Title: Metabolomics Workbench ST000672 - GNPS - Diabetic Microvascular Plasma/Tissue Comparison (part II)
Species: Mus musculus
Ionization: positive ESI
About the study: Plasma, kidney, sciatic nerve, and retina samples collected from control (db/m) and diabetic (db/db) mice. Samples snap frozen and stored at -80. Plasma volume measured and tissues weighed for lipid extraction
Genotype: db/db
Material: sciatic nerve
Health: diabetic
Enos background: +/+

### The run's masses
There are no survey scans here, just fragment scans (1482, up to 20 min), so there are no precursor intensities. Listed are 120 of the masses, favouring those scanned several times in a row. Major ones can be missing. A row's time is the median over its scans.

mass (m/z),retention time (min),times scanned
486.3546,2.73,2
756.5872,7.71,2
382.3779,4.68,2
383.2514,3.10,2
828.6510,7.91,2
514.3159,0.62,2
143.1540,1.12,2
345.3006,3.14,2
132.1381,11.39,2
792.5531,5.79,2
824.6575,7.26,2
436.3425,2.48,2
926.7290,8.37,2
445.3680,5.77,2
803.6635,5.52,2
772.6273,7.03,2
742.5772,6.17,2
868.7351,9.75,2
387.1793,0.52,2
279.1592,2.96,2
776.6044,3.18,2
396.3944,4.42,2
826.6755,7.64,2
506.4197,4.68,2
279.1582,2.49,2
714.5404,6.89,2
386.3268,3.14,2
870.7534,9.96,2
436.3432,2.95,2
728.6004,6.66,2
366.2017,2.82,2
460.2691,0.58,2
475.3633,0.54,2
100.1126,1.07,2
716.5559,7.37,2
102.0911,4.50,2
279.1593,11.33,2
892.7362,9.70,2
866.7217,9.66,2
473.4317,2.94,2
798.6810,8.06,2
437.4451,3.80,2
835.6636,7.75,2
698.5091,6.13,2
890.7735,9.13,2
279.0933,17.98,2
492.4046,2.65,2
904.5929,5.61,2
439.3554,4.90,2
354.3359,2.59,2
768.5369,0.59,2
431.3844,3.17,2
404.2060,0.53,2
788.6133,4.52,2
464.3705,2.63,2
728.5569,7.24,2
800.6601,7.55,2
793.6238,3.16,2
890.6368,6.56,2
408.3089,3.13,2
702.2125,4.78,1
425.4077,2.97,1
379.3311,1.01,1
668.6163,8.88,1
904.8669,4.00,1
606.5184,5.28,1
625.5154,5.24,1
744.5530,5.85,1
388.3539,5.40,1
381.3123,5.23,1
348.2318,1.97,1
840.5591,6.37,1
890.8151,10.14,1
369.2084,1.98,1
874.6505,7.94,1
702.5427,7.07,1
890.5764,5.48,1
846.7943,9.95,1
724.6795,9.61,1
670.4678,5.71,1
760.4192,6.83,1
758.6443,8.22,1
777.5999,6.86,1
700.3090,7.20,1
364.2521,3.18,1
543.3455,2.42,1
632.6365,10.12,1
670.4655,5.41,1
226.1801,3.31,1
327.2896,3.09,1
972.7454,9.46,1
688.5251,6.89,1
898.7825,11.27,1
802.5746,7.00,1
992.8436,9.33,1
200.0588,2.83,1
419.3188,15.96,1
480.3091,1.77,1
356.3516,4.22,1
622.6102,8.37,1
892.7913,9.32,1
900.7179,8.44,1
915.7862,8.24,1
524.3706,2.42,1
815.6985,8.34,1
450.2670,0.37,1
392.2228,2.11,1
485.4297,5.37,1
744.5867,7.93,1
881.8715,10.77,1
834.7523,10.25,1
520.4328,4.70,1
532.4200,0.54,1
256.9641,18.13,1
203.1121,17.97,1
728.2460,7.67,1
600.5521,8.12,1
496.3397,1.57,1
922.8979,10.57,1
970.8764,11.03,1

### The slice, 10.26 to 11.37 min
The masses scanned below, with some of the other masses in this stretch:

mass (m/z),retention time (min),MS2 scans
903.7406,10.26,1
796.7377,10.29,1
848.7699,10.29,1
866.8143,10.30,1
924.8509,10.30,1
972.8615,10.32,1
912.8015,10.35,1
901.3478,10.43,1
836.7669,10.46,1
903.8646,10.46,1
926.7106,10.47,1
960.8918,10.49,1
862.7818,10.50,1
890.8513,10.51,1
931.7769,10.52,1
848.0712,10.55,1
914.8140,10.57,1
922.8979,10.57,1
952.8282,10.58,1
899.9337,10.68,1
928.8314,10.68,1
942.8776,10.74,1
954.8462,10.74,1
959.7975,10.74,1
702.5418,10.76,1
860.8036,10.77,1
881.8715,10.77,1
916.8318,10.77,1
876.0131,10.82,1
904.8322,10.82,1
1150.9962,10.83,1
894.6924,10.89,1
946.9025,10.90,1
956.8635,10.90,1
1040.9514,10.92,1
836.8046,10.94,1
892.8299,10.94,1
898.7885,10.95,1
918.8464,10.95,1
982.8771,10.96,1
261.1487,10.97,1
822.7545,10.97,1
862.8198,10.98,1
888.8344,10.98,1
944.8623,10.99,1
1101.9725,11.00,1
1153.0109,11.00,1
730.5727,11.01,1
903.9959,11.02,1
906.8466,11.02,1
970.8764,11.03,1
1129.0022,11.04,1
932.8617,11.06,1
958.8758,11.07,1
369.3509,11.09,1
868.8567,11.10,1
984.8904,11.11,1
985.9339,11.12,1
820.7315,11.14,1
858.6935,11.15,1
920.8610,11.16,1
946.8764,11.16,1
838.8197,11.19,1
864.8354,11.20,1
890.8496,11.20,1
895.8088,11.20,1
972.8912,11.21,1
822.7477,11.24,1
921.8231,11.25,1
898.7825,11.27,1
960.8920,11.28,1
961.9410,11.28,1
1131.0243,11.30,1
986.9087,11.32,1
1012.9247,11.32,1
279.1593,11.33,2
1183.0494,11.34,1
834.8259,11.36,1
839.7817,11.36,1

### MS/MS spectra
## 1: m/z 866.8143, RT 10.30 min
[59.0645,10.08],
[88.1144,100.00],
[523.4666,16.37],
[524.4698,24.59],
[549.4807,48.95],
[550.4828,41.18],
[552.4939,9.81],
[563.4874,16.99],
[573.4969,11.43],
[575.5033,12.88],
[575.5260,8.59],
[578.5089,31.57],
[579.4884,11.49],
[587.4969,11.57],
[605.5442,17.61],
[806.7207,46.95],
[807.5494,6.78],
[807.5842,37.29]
Tentative composition C54H108NO6+.

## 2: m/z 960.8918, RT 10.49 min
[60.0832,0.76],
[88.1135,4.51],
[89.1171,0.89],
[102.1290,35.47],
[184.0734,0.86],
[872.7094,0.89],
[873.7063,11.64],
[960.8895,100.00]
Tentative composition C61H118NO6+. A better scan would help confirm this.

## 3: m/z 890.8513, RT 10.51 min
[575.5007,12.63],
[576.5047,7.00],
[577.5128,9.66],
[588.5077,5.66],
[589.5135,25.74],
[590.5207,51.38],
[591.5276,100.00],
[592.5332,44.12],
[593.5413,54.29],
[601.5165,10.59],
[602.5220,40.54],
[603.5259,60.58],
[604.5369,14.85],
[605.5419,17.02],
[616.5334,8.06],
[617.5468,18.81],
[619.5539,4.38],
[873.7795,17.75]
Tentative composition C57H112NO5+. The call may need more than this one scan.

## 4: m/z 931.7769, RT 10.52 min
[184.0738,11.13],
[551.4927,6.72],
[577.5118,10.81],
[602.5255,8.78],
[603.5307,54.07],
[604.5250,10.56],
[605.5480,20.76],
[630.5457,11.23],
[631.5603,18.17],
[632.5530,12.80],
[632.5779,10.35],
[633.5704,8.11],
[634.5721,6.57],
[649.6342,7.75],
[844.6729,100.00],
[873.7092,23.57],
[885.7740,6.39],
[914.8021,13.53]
Tentative composition C59H104NaO6+. Another ion of the same compound would help confirm this.

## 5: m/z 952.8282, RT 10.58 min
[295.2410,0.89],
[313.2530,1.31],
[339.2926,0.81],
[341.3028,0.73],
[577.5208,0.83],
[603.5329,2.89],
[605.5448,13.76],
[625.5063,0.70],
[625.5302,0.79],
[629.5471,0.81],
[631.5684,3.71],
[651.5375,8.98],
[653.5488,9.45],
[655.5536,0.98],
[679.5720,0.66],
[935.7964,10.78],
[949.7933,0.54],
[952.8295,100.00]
Ion formula C61H110NO6+; adduct and structure open. Class: Glycerolipids.
Peak formulas, by exact mass:
  m/z 295.2410 C22H31+
  m/z 313.2530 C22H33O+
  m/z 577.5208 C37H69O4+
  m/z 603.5329 C39H71O4+
  m/z 629.5471 C41H73O4+
  m/z 631.5684 C41H75O4+
  m/z 651.5375 C43H71O4+
  m/z 653.5488 C43H73O4+
  m/z 952.8295 C61H110NO6+ precursor

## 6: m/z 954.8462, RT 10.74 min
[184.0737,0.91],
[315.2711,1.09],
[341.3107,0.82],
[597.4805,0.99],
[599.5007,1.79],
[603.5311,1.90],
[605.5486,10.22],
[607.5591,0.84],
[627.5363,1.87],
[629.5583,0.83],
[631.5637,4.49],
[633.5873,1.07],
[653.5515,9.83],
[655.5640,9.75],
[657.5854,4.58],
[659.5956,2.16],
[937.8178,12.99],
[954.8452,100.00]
Lipid: TG 58:5 (C61H108O6, [M+NH4]+). Only the total of carbons and double bonds is known.
Peak formulas, by exact mass:
  m/z 599.5007 C39H67O4+
  m/z 605.5486 C39H73O4+
  m/z 627.5363 C41H71O4+
  m/z 631.5637 C41H75O4+
  m/z 653.5515 C43H73O4+
  m/z 655.5640 C43H75O4+
  m/z 657.5854 C43H77O4+
  m/z 659.5956 C43H79O4+
  m/z 937.8178 C61H109O6+ (NH3 lost)
  m/z 954.8452 C61H112NO6+ precursor

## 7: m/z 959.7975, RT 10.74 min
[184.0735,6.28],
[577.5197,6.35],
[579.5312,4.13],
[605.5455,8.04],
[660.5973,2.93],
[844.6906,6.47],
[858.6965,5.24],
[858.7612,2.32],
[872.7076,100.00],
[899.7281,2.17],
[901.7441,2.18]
Elutes with scan 6, and the two masses fit one molecule, C61H108O6, as [M+NH4]+ there and [M+Na]+ here. So this ion is probably C61H108NaO6+.

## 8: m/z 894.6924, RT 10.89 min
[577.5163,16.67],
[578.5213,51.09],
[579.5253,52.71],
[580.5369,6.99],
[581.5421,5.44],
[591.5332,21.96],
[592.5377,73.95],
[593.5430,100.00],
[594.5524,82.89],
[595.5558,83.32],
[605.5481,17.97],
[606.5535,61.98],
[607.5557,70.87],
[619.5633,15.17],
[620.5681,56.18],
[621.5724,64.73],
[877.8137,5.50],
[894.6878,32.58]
Tentatively the lipid PC 42:1 (C50H98NO8P, [M+Na]+). A better scan would help confirm this.

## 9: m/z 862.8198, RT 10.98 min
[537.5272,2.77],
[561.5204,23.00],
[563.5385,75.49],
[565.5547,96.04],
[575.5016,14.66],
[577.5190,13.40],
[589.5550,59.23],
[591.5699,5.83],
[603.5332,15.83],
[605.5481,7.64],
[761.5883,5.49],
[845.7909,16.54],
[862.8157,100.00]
Level 3: C55H104O5 | [M+NH4]+ | TG O-52:2 or isomer. Sum composition; the individual chains are not resolved.
Peak formulas, by exact mass:
  m/z 563.5385 C37H71O3+
  m/z 565.5547 C37H73O3+
  m/z 589.5550 C39H73O3+
  m/z 862.8157 C55H108NO5+ precursor

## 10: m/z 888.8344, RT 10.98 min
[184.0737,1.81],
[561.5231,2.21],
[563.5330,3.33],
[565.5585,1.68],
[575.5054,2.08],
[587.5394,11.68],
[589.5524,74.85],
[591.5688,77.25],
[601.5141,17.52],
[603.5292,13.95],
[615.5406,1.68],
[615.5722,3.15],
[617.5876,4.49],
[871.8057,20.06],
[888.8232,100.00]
Ion formula C57H110NO5+; adduct and structure open.
Peak formulas, by exact mass:
  m/z 587.5394 C39H71O3+
  m/z 589.5524 C39H73O3+
  m/z 591.5688 C39H75O3+
  m/z 615.5722 C41H75O3+
  m/z 617.5876 C41H77O3+

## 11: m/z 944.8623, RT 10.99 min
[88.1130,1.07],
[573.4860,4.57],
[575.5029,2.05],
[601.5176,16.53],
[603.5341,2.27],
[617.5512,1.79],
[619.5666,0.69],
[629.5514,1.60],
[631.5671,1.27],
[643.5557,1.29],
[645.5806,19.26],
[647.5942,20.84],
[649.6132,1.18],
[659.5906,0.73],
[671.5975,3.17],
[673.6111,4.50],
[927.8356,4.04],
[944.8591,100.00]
[M+NH4]+ of TG 57:3, C60H110O6 (rule-based lipid annotation). Sum composition; the individual chains are not resolved.
Peak formulas, by exact mass:
  m/z 88.1130 C5H14N+
  m/z 573.4860 C37H65O4+
  m/z 575.5029 C37H67O4+
  m/z 601.5176 C39H69O4+
  m/z 603.5341 C39H71O4+
  m/z 617.5512 C40H73O4+
  m/z 629.5514 C41H73O4+
  m/z 631.5671 C41H75O4+
  m/z 645.5806 C42H77O4+
  m/z 647.5942 C42H79O4+
  m/z 649.6132 C42H81O4+
  m/z 671.5975 C44H79O4+
  m/z 673.6111 C44H81O4+
  m/z 927.8356 C60H111O6+ (NH3 lost)
  m/z 944.8591 C60H114NO6+ precursor

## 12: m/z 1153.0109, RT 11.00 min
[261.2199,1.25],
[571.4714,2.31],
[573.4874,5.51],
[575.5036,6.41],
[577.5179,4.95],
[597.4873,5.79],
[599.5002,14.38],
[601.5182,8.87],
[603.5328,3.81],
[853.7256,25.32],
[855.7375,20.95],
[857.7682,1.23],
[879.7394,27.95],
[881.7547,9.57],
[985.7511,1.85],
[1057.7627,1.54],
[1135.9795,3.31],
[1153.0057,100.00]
Ion formula C73H134NO8+; adduct and structure open. Class: Glycerolipids.
Peak formulas, by exact mass:
  m/z 261.2199 C18H29O+
  m/z 853.7256 C55H97O6+
  m/z 855.7375 C54H97NO6+•
  m/z 879.7394 C57H99O6+
  m/z 881.7547 C57H101O6+
  m/z 1135.9795 C73H131O8+ (NH3 lost)
  m/z 1153.0057 C73H134NO8+ precursor

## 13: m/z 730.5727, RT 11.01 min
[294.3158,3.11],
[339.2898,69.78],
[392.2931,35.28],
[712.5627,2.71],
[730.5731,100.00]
Ion formula C41H81NO7P+; adduct and structure open.
Peak formulas, by exact mass:
  m/z 294.3158 C20H40N+
  m/z 339.2898 C21H39O3+
  m/z 730.5731 C41H81NO7P+ precursor

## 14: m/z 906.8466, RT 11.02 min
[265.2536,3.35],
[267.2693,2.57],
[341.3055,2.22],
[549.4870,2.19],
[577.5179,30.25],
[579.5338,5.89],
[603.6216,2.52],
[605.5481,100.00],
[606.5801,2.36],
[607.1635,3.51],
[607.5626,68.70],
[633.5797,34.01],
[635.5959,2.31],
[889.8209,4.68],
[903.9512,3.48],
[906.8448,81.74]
Level 3: TG 54:1 | C57H108O6 | [M+NH4]+.
Peak formulas, by exact mass:
  m/z 577.5179 C37H69O4+
  m/z 579.5338 C37H71O4+
  m/z 605.5481 C39H73O4+
  m/z 633.5797 C41H77O4+
  m/z 889.8209 C57H109O6+ (NH3 lost)
  m/z 906.8448 C57H112NO6+ precursor

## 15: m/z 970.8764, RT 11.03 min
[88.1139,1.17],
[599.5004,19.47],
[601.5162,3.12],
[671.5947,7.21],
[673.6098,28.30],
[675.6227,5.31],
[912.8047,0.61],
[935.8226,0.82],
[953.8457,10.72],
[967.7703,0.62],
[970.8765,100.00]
Ion formula C62H116NO6+; adduct and structure open.
Peak formulas, by exact mass:
  m/z 599.5004 C39H67O4+
  m/z 601.5162 C39H69O4+
  m/z 671.5947 C44H79O4+
  m/z 673.6098 C44H81O4+
  m/z 970.8765 C62H116NO6+ precursor

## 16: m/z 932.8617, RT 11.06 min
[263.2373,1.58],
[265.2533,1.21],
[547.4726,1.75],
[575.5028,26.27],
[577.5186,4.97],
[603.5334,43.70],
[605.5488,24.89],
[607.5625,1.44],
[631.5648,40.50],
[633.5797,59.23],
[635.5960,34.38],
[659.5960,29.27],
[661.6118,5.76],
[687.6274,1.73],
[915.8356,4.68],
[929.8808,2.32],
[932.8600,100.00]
Lipid: TG 56:2 (C59H110O6, [M+NH4]+).
Peak formulas, by exact mass:
  m/z 575.5028 C37H67O4+
  m/z 577.5186 C37H69O4+
  m/z 603.5334 C39H71O4+
  m/z 605.5488 C39H73O4+
  m/z 631.5648 C41H75O4+
  m/z 633.5797 C41H77O4+
  m/z 635.5960 C41H79O4+
  m/z 659.5960 C43H79O4+
  m/z 661.6118 C43H81O4+
  m/z 915.8356 C59H111O6+ (NH3 lost)
  m/z 932.8600 C59H114NO6+ precursor

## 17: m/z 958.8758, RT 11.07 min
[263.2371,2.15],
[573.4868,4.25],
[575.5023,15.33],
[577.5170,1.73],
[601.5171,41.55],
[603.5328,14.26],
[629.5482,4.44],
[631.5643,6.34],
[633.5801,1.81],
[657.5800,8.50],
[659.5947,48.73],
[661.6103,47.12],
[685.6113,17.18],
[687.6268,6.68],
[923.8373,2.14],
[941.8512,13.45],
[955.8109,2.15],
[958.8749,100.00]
[M+NH4]+ of TG 58:3, C61H112O6 (rule-based lipid annotation).
Peak formulas, by exact mass:
  m/z 263.2371 C18H31O+
  m/z 573.4868 C37H65O4+
  m/z 575.5023 C37H67O4+
  m/z 601.5171 C39H69O4+
  m/z 603.5328 C39H71O4+
  m/z 629.5482 C41H73O4+
  m/z 631.5643 C41H75O4+
  m/z 657.5800 C43H77O4+
  m/z 659.5947 C43H79O4+
  m/z 661.6103 C43H81O4+
  m/z 685.6113 C45H81O4+
  m/z 687.6268 C45H83O4+
  m/z 941.8512 C61H113O6+ (NH3 lost)
  m/z 958.8749 C61H116NO6+ precursor

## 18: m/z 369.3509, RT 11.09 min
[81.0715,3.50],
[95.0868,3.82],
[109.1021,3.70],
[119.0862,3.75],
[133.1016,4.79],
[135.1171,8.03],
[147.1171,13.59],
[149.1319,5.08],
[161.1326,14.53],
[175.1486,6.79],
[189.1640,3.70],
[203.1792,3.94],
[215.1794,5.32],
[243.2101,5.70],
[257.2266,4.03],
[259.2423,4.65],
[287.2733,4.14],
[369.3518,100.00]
Ion formula C27H45+; adduct and structure open.
Peak formulas, by exact mass:
  m/z 109.1021 C8H13+
  m/z 119.0862 C9H11+
  m/z 133.1016 C10H13+
  m/z 135.1171 C10H15+
  m/z 147.1171 C11H15+
  m/z 149.1319 C11H17+
  m/z 161.1326 C12H17+
  m/z 175.1486 C13H19+ (C14H26 lost)
  m/z 189.1640 C14H21+ (C13H24 lost)
  m/z 203.1792 C15H23+ (C12H22 lost)
  m/z 215.1794 C16H23+ (C11H22 lost)
  m/z 243.2101 C18H27+ (C9H18 lost)
  m/z 257.2266 C19H29+ (C8H16 lost)
  m/z 259.2423 C19H31+ (C8H14 lost)
  m/z 287.2733 C21H35+ (C6H10 lost)
  m/z 369.3518 C27H45+ precursor

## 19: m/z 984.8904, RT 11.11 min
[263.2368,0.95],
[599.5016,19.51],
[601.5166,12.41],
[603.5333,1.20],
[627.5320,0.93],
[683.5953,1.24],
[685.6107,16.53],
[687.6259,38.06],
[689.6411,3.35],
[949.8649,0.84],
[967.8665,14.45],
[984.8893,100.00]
[M+NH4]+ of TG 60:4, C63H114O6 (rule-based lipid annotation).
Peak formulas, by exact mass:
  m/z 599.5016 C39H67O4+
  m/z 601.5166 C39H69O4+
  m/z 685.6107 C45H81O4+
  m/z 687.6259 C45H83O4+
  m/z 689.6411 C45H85O4+
  m/z 967.8665 C63H115O6+ (NH3 lost)
  m/z 984.8893 C63H118NO6+ precursor

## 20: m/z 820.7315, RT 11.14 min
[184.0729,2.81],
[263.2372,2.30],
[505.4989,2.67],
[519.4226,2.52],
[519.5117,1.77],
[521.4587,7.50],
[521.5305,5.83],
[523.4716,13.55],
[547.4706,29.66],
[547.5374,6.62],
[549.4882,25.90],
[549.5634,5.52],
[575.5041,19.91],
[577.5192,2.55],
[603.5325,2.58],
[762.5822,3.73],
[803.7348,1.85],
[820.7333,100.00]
Level 3: C51H94O6 | [M+NH4]+ | TG 48:2 or isomer.
Peak formulas, by exact mass:
  m/z 263.2372 C18H31O+
  m/z 521.4587 C33H61O4+
  m/z 523.4716 C33H63O4+
  m/z 547.4706 C35H63O4+
  m/z 549.4882 C35H65O4+
  m/z 575.5041 C37H67O4+
  m/z 577.5192 C37H69O4+
  m/z 603.5325 C39H71O4+
  m/z 820.7333 C51H98NO6+ precursor

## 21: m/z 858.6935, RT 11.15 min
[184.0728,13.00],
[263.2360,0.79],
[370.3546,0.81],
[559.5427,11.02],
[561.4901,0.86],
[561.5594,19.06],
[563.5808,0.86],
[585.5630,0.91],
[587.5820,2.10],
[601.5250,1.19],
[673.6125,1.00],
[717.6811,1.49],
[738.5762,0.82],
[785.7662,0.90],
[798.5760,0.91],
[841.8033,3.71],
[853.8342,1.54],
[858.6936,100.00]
Level 4: C49H97NO8P+.
Peak formulas, by exact mass:
  m/z 184.0728 C5H15NO4P+
  m/z 263.2360 C18H31O+
  m/z 559.5427 C38H71O2+
  m/z 561.4901 C36H65O4+
  m/z 561.5594 C38H73O2+
  m/z 585.5630 C40H73O2+
  m/z 673.6125 C44H81O4+
  m/z 717.6811 C47H89O4+ (C2H8NO4P lost)
  m/z 858.6936 C49H97NO8P+ precursor

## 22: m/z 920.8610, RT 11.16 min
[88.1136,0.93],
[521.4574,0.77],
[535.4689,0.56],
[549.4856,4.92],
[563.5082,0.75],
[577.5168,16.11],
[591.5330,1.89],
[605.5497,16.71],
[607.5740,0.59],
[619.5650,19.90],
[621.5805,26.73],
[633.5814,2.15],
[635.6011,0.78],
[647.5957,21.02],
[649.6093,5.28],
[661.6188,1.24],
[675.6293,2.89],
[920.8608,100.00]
Level 3: TG 55:1 | C58H110O6 | [M+NH4]+.
Peak formulas, by exact mass:
  m/z 549.4856 C35H65O4+
  m/z 577.5168 C37H69O4+
  m/z 591.5330 C38H71O4+
  m/z 605.5497 C39H73O4+
  m/z 619.5650 C40H75O4+
  m/z 621.5805 C40H77O4+
  m/z 633.5814 C41H77O4+
  m/z 647.5957 C42H79O4+
  m/z 675.6293 C44H83O4+
  m/z 920.8608 C58H114NO6+ precursor

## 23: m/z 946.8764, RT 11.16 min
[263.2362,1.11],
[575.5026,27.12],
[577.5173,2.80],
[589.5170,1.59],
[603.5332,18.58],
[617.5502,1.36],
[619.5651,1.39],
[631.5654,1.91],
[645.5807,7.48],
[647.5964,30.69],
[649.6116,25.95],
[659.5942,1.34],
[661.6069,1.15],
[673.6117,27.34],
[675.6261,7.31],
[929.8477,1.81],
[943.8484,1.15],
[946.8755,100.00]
triacylglycerol; TG 57:2; C60H112O6; [M+NH4]+. Only the total of carbons and double bonds is known.
Peak formulas, by exact mass:
  m/z 575.5026 C37H67O4+
  m/z 577.5173 C37H69O4+
  m/z 589.5170 C38H69O4+
  m/z 603.5332 C39H71O4+
  m/z 617.5502 C40H73O4+
  m/z 619.5651 C40H75O4+
  m/z 631.5654 C41H75O4+
  m/z 645.5807 C42H77O4+
  m/z 647.5964 C42H79O4+
  m/z 649.6116 C42H81O4+
  m/z 659.5942 C43H79O4+
  m/z 673.6117 C44H81O4+
  m/z 675.6261 C44H83O4+
  m/z 946.8755 C60H116NO6+ precursor

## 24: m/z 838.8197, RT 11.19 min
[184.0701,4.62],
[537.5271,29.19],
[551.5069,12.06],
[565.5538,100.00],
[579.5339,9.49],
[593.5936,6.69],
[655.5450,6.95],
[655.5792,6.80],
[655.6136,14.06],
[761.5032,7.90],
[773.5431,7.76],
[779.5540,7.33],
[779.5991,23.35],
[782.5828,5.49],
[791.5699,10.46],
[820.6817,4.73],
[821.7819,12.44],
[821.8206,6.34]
Tentative composition C53H108NO5+.
Peak formulas, by exact mass:
  m/z 537.5271 C35H69O3+
  m/z 565.5538 C37H73O3+

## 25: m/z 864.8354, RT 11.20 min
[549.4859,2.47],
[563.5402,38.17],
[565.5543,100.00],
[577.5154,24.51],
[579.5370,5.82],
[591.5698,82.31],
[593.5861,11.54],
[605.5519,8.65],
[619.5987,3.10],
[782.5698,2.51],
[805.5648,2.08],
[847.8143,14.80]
Tentative composition C55H110NO5+.
Peak formulas, by exact mass:
  m/z 563.5402 C37H71O3+
  m/z 565.5543 C37H73O3+
  m/z 579.5370 C37H71O4+
  m/z 591.5698 C39H75O3+
  m/z 593.5861 C39H77O3+
  m/z 847.8143 C55H107O5+ (NH3 lost)

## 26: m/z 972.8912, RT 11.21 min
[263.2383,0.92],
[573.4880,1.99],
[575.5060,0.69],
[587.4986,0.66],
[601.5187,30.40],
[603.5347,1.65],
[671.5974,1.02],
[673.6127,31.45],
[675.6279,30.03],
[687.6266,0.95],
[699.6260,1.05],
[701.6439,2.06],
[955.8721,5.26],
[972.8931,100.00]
Level 3: TG 59:3 | C62H114O6 | [M+NH4]+.
Peak formulas, by exact mass:
  m/z 573.4880 C37H65O4+
  m/z 601.5187 C39H69O4+
  m/z 603.5347 C39H71O4+
  m/z 673.6127 C44H81O4+
  m/z 675.6279 C44H83O4+
  m/z 701.6439 C46H85O4+
  m/z 955.8721 C62H115O6+ (NH3 lost)
  m/z 972.8931 C62H118NO6+ precursor

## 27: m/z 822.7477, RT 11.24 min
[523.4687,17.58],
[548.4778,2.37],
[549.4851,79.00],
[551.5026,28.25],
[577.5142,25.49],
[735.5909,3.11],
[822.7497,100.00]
triacylglycerol; TG 48:1; C51H96O6; [M+NH4]+. Sum composition; the individual chains are not resolved.
Peak formulas, by exact mass:
  m/z 549.4851 C35H65O4+
  m/z 551.5026 C35H67O4+
  m/z 822.7497 C51H100NO6+ precursor

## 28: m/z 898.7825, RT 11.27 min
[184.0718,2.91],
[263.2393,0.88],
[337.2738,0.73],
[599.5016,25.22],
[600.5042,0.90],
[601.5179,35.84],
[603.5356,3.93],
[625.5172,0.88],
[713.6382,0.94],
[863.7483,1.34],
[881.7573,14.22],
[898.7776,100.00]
Lipid: TG 54:5 (C57H100O6, [M+NH4]+).
Peak formulas, by exact mass:
  m/z 599.5016 C39H67O4+
  m/z 601.5179 C39H69O4+
  m/z 603.5356 C39H71O4+
  m/z 881.7573 C57H101O6+ (NH3 lost)
  m/z 898.7776 C57H104NO6+ precursor

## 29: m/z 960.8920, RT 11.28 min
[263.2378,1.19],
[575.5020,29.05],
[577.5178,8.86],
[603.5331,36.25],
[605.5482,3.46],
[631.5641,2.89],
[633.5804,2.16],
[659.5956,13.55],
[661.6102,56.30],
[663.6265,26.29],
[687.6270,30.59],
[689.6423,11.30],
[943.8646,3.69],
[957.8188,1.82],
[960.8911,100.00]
[M+NH4]+ of TG 58:2, C61H114O6 (rule-based lipid annotation). Sum composition; the individual chains are not resolved.
Peak formulas, by exact mass:
  m/z 575.5020 C37H67O4+
  m/z 577.5178 C37H69O4+
  m/z 603.5331 C39H71O4+
  m/z 605.5482 C39H73O4+
  m/z 631.5641 C41H75O4+
  m/z 659.5956 C43H79O4+
  m/z 661.6102 C43H81O4+
  m/z 663.6265 C43H83O4+
  m/z 687.6270 C45H83O4+
  m/z 689.6423 C45H85O4+
  m/z 943.8646 C61H115O6+ (NH3 lost)
  m/z 960.8911 C61H118NO6+ precursor

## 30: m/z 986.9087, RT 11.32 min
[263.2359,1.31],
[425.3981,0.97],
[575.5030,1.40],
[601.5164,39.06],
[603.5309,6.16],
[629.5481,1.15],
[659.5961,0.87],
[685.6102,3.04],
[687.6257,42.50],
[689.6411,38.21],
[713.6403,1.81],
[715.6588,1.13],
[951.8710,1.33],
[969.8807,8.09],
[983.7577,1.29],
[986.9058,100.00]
[M+NH4]+ of TG 60:3, C63H116O6 (rule-based lipid annotation).
Peak formulas, by exact mass:
  m/z 601.5164 C39H69O4+
  m/z 685.6102 C45H81O4+
  m/z 687.6257 C45H83O4+
  m/z 689.6411 C45H85O4+
  m/z 969.8807 C63H117O6+ (NH3 lost)
  m/z 986.9058 C63H120NO6+ precursor

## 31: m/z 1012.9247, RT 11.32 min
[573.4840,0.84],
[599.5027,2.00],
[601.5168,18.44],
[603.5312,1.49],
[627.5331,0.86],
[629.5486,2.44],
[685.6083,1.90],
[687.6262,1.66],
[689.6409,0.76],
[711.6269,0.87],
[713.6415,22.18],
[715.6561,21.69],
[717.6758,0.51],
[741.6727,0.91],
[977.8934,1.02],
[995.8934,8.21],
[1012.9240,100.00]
Ion formula C65H122NO6+; adduct and structure open.
Peak formulas, by exact mass:
  m/z 599.5027 C39H67O4+
  m/z 601.5168 C39H69O4+
  m/z 629.5486 C41H73O4+
  m/z 687.6262 C45H83O4+
  m/z 713.6415 C47H85O4+
  m/z 715.6561 C47H87O4+
  m/z 741.6727 C49H89O4+
  m/z 977.8934 C65H117O5+ (H2O + NH3 lost)
  m/z 1012.9240 C65H122NO6+ precursor

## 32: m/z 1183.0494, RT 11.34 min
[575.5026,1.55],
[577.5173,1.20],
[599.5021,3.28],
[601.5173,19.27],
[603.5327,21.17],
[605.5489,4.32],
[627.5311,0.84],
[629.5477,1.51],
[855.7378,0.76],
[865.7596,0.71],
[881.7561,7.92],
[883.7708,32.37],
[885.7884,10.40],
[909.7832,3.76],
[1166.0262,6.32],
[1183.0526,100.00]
Ion C75H140NO8+, likely [M+NH4]+ of C75H136O8; structure open.
Peak formulas, by exact mass:
  m/z 881.7561 C57H101O6+
  m/z 883.7708 C57H103O6+
  m/z 885.7884 C57H105O6+
  m/z 909.7832 C58H103NO6+•
  m/z 1166.0262 C75H137O8+ (NH3 lost)
  m/z 1183.0526 C75H140NO8+ precursor

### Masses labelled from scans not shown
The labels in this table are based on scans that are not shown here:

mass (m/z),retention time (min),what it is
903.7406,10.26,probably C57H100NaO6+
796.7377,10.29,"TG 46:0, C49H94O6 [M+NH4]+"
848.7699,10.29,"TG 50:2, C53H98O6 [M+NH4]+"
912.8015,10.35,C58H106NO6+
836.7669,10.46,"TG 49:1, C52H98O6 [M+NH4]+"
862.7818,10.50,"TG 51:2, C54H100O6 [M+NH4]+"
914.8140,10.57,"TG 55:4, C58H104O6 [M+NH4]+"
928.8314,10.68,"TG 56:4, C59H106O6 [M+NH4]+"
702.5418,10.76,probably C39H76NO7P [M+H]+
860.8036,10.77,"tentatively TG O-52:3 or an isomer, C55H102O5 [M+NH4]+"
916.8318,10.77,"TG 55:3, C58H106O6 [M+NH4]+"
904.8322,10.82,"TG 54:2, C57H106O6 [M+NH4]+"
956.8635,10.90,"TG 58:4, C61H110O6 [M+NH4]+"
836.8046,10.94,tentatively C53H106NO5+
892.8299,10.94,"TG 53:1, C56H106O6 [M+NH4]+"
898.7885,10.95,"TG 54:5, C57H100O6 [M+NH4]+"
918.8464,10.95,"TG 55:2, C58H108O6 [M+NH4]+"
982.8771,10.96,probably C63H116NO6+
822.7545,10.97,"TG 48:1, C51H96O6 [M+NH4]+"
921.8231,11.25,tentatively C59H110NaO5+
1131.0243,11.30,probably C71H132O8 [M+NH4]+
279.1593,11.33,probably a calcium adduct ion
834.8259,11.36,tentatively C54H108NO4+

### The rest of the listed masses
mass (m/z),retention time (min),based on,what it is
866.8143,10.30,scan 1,tentatively C54H108NO6+
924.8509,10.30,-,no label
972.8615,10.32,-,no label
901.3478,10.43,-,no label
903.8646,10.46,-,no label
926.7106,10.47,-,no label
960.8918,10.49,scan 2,tentatively C61H118NO6+
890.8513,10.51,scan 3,tentatively C57H112NO5+
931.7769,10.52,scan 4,tentatively C59H104NaO6+
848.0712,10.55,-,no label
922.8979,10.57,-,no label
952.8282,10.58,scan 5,C61H110NO6+
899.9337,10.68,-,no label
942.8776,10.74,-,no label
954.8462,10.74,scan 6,"TG 58:5, C61H108O6 [M+NH4]+"
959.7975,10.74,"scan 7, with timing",probably [M+Na]+ of the molecule that gives 954.8462 (TG 58:5)
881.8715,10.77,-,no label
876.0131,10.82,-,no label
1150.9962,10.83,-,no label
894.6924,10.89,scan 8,"tentatively PC 42:1, C50H98NO8P [M+Na]+"
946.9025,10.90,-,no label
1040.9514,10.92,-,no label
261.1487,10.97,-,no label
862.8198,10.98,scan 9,"tentatively TG O-52:2 or an isomer, C55H104O5 [M+NH4]+"
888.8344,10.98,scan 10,C57H110NO5+
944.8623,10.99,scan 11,"TG 57:3, C60H110O6 [M+NH4]+"
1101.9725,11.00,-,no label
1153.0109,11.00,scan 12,C73H134NO8+
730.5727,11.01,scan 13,C41H81NO7P+
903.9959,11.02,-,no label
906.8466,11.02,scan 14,"TG 54:1, C57H108O6 [M+NH4]+"
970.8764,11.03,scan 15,C62H116NO6+
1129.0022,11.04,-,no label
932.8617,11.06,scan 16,"TG 56:2, C59H110O6 [M+NH4]+"
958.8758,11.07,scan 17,"TG 58:3, C61H112O6 [M+NH4]+"
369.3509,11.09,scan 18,C27H45+
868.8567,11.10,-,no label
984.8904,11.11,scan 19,"TG 60:4, C63H114O6 [M+NH4]+"
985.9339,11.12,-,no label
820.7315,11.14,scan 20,"tentatively TG 48:2 or an isomer, C51H94O6 [M+NH4]+"
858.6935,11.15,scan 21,C49H97NO8P+
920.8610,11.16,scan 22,"TG 55:1, C58H110O6 [M+NH4]+"
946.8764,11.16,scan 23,"TG 57:2, C60H112O6 [M+NH4]+"
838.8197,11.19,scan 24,tentatively C53H108NO5+
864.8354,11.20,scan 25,tentatively C55H110NO5+
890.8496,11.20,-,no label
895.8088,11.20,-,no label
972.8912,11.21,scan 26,"TG 59:3, C62H114O6 [M+NH4]+"
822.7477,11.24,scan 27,"TG 48:1, C51H96O6 [M+NH4]+"
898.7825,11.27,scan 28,"TG 54:5, C57H100O6 [M+NH4]+"
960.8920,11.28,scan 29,"TG 58:2, C61H114O6 [M+NH4]+"
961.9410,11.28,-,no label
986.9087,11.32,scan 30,"TG 60:3, C63H116O6 [M+NH4]+"
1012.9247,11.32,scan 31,C65H122NO6+
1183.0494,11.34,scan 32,probably C75H136O8 [M+NH4]+
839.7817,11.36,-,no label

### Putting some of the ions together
- At 10.74 min, 2 masses probably come from one molecule, TG 58:5 (C61H108O6): 954.8462 [M+NH4]+ and 959.7975 [M+Na]+.